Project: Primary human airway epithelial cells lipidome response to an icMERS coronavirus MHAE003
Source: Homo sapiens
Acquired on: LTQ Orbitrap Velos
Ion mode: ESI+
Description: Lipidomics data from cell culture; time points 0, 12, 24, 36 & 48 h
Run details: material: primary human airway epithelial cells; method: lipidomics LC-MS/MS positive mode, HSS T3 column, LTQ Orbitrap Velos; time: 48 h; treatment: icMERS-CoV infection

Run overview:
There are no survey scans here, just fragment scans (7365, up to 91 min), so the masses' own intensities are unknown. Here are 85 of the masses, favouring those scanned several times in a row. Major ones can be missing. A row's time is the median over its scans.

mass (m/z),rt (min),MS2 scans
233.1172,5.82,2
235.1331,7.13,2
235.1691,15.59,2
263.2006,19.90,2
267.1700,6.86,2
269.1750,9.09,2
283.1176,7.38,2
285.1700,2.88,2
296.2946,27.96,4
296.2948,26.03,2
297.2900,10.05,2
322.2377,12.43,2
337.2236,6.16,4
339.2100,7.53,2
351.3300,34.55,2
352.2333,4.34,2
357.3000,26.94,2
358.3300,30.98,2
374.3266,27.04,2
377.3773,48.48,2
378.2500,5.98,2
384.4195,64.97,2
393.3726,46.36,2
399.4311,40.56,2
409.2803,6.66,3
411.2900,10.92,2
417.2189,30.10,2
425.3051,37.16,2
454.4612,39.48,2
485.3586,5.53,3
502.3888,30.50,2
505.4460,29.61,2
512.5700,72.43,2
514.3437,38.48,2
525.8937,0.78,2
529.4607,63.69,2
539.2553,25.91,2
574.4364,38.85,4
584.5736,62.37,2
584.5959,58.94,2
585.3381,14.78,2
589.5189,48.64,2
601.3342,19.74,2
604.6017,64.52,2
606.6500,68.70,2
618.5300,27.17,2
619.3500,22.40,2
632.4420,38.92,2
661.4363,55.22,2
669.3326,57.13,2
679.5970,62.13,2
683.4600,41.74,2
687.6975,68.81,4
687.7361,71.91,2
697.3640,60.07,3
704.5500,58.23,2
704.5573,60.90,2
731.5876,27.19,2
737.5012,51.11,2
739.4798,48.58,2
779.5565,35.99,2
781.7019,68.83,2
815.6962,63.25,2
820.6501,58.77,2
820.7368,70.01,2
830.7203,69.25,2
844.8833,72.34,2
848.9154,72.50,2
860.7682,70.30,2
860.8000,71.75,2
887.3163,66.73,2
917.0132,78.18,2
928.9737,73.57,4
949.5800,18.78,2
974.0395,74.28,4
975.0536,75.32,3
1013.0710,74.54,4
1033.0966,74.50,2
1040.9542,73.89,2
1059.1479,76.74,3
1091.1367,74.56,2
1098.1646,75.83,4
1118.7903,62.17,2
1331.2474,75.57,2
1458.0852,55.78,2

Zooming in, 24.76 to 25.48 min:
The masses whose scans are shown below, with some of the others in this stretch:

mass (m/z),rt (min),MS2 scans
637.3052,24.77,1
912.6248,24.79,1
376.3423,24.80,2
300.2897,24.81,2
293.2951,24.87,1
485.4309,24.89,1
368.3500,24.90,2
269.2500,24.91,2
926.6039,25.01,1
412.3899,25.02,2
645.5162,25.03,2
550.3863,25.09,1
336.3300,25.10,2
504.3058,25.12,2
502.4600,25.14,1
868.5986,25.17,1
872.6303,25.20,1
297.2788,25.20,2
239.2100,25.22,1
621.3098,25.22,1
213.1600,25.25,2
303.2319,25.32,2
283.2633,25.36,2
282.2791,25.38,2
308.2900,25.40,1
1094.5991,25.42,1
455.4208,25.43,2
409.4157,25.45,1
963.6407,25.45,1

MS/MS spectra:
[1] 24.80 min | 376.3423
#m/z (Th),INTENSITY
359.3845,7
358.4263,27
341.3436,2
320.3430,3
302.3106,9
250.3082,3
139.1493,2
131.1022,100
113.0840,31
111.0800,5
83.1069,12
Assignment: Tentative composition C21H46NO4+.

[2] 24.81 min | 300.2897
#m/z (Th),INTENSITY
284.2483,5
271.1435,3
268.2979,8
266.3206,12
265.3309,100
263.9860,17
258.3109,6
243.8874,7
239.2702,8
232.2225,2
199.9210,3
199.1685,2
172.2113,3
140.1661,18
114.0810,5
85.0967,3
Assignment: The ion is C18H38NO2+. Much of the strong signal is not assigned to this ion.

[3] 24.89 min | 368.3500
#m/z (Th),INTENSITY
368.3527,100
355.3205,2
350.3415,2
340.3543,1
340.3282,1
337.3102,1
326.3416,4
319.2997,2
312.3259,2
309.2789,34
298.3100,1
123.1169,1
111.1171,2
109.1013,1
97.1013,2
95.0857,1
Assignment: Tentative composition C23H46NO2+.
Assigned peaks: 97.1013: C7H13+ | 111.1171: C8H15+ | 309.2789: C20H37O2+ | 312.3259: C20H42NO+ | 319.2997: C22H39O+ | 326.3416: C21H44NO+ | 350.3415: C23H44NO+ | 368.3527: C23H46NO2+ (precursor)

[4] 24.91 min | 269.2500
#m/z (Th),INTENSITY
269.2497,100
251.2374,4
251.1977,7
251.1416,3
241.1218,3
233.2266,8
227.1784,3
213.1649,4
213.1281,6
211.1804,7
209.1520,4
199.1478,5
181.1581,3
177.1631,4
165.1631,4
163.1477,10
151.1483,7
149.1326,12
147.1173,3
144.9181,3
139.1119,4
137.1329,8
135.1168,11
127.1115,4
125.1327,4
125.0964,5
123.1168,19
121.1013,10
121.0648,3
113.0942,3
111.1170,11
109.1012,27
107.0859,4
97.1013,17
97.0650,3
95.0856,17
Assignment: Unassigned.

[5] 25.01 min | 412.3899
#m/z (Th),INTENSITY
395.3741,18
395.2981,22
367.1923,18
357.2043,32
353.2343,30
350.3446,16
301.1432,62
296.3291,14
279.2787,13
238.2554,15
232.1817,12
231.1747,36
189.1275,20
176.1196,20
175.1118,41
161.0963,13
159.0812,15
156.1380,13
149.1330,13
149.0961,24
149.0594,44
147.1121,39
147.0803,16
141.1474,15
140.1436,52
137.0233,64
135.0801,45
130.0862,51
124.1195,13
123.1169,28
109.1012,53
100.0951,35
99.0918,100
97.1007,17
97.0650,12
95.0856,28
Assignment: By mass alone: 149.1330 C11H17+, 147.1121 C6H15N2O2+, 140.1436 C9H18N+, 123.1169 C9H15+, 109.1012 C8H13+, 99.0918 C5H11N2+, 97.1007 C7H13+, 95.0856 C7H11+.

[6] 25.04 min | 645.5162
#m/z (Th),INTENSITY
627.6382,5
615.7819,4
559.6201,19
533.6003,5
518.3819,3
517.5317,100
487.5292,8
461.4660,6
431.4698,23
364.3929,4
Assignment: Reads as inorganic or metal-containing ion. This scan alone may not settle the call.

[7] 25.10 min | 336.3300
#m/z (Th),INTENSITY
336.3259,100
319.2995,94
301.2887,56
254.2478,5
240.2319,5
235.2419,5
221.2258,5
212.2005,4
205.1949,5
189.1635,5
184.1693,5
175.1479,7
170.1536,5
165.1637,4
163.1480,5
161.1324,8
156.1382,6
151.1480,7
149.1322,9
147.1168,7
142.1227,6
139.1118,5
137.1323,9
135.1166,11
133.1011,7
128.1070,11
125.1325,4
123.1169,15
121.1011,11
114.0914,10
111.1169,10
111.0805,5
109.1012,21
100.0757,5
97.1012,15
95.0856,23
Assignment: By mass alone: 135.1166 C10H15+, 133.1011 C10H13+, 123.1169 C9H15+, 121.1011 C9H13+, 111.1169 C8H15+, 109.1012 C8H13+, 97.1012 C7H13+, 95.0856 C7H11+.

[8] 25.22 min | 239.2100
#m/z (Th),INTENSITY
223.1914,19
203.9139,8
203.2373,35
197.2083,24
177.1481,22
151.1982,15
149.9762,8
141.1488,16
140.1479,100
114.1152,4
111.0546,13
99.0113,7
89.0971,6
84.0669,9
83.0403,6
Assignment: Tentative composition C14H27N2O+. This scan alone may not settle the call. Much of the strong signal is not assigned to this ion.

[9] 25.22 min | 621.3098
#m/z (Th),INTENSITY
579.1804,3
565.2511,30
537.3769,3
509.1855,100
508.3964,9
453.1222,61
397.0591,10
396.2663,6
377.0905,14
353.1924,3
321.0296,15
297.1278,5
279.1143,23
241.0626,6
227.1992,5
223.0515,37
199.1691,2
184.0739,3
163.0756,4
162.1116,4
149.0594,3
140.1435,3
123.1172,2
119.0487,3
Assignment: Tentative composition C33H51O7P2+. This spectrum alone may not be enough to confirm it.
Assigned peaks: 223.0515: C11H12O3P+ | 227.1992: C14H27O2+ | 241.0626: C11H14O4P+ | 279.1143: C15H20O3P+ | 297.1278: C22H17O+ | 377.0905: C15H23O7P2+ | 397.0591: C17H19O7P2+ | 453.1222: C21H27O7P2+ | 509.1855: C25H35O7P2+ | 565.2511: C29H43O7P2+

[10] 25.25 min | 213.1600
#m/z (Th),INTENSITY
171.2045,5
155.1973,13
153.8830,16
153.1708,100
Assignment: The ion is C11H21N2O2+. This scan alone may not settle the call. Much of the strong signal is not assigned to this ion.

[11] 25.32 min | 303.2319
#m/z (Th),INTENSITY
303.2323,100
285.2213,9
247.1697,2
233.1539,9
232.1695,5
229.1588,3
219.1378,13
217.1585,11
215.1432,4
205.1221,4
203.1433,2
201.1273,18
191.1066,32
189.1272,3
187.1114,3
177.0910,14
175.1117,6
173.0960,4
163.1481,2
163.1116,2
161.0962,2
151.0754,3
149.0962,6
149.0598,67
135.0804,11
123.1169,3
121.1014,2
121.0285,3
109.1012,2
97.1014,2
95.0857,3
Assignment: The ion is C20H31O2+.
Assigned peaks: 95.0857: C7H11+ | 121.0285: C7H5O2+ | 123.1169: C9H15+ | 135.0804: C9H11O+ | 149.0598: C9H9O2+ | 149.0962: C10H13O+ | 151.0754: C9H11O2+ | 173.0960: C12H13O+ | 175.1117: C12H15O+ | 177.0910: C11H13O2+ | 187.1114: C13H15O+ | 189.1272: C13H17O+ | 191.1066: C12H15O2+ | 201.1273: C14H17O+ | 205.1221: C13H17O2+ | 215.1432: C15H19O+ | 217.1585: C15H21O+ | 219.1378: C14H19O2+ | 229.1588: C16H21O+ | 233.1539: C15H21O2+ | 285.2213: C20H29O+ | 303.2323: C20H31O2+ (precursor)

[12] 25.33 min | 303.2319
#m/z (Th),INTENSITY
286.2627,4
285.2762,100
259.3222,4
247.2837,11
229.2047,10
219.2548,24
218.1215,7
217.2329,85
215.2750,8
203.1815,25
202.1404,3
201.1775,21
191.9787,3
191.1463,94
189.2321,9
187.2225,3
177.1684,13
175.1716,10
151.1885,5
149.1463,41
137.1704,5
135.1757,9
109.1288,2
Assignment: The ion is C20H31O2+. This scan alone may not settle the call. Much of the strong signal is not assigned to this ion.

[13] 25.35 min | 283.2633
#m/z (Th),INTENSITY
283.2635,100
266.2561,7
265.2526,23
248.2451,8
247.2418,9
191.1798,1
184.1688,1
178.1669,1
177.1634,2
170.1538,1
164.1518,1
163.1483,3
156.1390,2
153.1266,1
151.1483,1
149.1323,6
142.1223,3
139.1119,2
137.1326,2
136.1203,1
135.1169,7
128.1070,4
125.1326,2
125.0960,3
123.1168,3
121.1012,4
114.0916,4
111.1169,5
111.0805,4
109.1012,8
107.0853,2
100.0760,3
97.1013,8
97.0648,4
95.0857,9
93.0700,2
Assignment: Ion C18H35O2+, likely [M+H]+ of C18H34O2; structure open.
Assigned peaks: 93.0700: C7H9+ | 95.0857: C7H11+ | 97.0648: C6H9O+ | 97.1013: C7H13+ | 107.0853: C8H11+ | 109.1012: C8H13+ | 111.0805: C7H11O+ | 111.1169: C8H15+ | 121.1012: C9H13+ | 123.1168: C9H15+ | 125.0960: C8H13O+ | 125.1326: C9H17+ | 135.1169: C10H15+ | 137.1326: C10H17+ | 139.1119: C9H15O+ | 149.1323: C11H17+ | 151.1483: C11H19+ | 153.1266: C10H17O+ | 247.2418: C18H31+ | 265.2526: C18H33O+ | 283.2635: C18H35O2+ (precursor)

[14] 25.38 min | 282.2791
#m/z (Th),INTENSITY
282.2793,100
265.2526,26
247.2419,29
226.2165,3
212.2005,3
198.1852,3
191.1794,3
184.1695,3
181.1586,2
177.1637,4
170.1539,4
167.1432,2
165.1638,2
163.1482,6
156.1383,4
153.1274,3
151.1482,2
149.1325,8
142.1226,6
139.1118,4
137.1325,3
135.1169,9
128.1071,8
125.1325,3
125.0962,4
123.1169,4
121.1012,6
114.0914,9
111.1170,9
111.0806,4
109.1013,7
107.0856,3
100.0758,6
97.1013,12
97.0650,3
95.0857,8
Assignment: FA 18:1 amide, C18H35NO, [M+H]+ (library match). Compound class: fatty acid amide.
Assigned peaks: 95.0857: C7H11+ | 97.0650: C6H9O+ | 97.1013: C7H13+ | 100.0758: C5H10NO+ | 107.0856: C8H11+ | 109.1013: C8H13+ | 111.0806: C7H11O+ | 111.1170: C8H15+ | 114.0914: C6H12NO+ | 121.1012: C9H13+ | 123.1169: C9H15+ | 125.0962: C8H13O+ | 125.1325: C9H17+ | 128.1071: C7H14NO+ | 135.1169: C10H15+ | 137.1325: C10H17+ | 139.1118: C9H15O+ | 142.1226: C8H16NO+ | 149.1325: C11H17+ | 151.1482: C11H19+ | 153.1274: C10H17O+ | 156.1383: C9H18NO+ | 165.1638: C12H21+ | 167.1432: C11H19O+ | 170.1539: C10H20NO+ | 181.1586: C12H21O+ | 184.1695: C11H22NO+ | 198.1852: C12H24NO+ | 212.2005: C13H26NO+ | 226.2165: C14H28NO+ | 247.2419: C18H31+ | 265.2526: C18H33O+ | 282.2793: C18H36NO+ (precursor)

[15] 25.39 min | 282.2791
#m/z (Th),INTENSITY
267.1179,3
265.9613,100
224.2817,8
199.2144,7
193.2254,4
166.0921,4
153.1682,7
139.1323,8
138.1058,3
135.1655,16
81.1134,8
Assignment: Tentative composition C18H36NO+. Much of the strong signal is not assigned to this ion.

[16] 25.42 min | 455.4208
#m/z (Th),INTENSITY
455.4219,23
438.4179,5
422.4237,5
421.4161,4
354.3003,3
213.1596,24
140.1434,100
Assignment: By mass alone: 140.1434 C9H18N+. Candidate ion formulas, none certain: C27H55N2O3+ 0.39.

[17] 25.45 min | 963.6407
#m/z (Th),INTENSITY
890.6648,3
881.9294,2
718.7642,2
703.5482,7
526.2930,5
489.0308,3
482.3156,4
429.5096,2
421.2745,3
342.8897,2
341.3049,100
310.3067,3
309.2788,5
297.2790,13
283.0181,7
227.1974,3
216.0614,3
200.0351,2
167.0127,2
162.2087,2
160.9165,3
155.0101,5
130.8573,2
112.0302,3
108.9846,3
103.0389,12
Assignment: The ion is C46H97N2O14P2+. This ion alone may not settle the call.
Assigned peaks: 103.0389: C4H7O3+ | 155.0101: C3H8O5P+ | 297.2790: C19H37O2+ | 309.2788: C20H37O2+ | 341.3049: C21H41O3+

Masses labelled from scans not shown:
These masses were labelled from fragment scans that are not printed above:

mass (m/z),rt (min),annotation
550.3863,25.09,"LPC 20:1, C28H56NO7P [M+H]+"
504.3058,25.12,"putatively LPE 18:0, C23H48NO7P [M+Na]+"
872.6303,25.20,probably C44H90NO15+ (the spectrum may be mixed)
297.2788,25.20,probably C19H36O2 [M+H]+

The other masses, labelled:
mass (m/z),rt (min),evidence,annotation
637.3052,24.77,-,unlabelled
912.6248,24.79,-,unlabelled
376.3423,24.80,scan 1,tentatively C21H46NO4+
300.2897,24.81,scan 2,probably C18H38NO2+ (the spectrum may be mixed)
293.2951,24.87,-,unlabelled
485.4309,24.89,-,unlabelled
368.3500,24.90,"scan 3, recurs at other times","tentatively C23H46NO2+ (perhaps background, or a peak's tail)"
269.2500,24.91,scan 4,unlabelled
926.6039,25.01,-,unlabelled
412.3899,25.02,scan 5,unlabelled
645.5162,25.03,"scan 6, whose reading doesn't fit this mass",unlabelled
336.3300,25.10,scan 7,unlabelled
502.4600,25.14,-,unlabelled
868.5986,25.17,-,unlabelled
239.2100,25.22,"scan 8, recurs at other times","tentatively C14H27N2O+ (the spectrum may be mixed) (perhaps background, or a peak's tail)"
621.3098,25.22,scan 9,tentatively C33H51O7P2+
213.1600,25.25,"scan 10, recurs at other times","probably C11H21N2O2+ (the spectrum may be mixed) (perhaps background, or a peak's tail)"
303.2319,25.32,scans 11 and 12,C20H31O2+
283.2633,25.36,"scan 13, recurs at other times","probably C18H34O2 [M+H]+ (perhaps background, or a peak's tail)"
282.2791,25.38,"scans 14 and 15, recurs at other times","putatively FA 18:1 amide, C18H35NO [M+H]+, usually a lab contaminant (perhaps background, or a peak's tail)"
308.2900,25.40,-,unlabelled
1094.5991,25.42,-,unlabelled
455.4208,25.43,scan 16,unlabelled
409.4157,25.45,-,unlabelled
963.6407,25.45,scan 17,probably C46H97N2O14P2+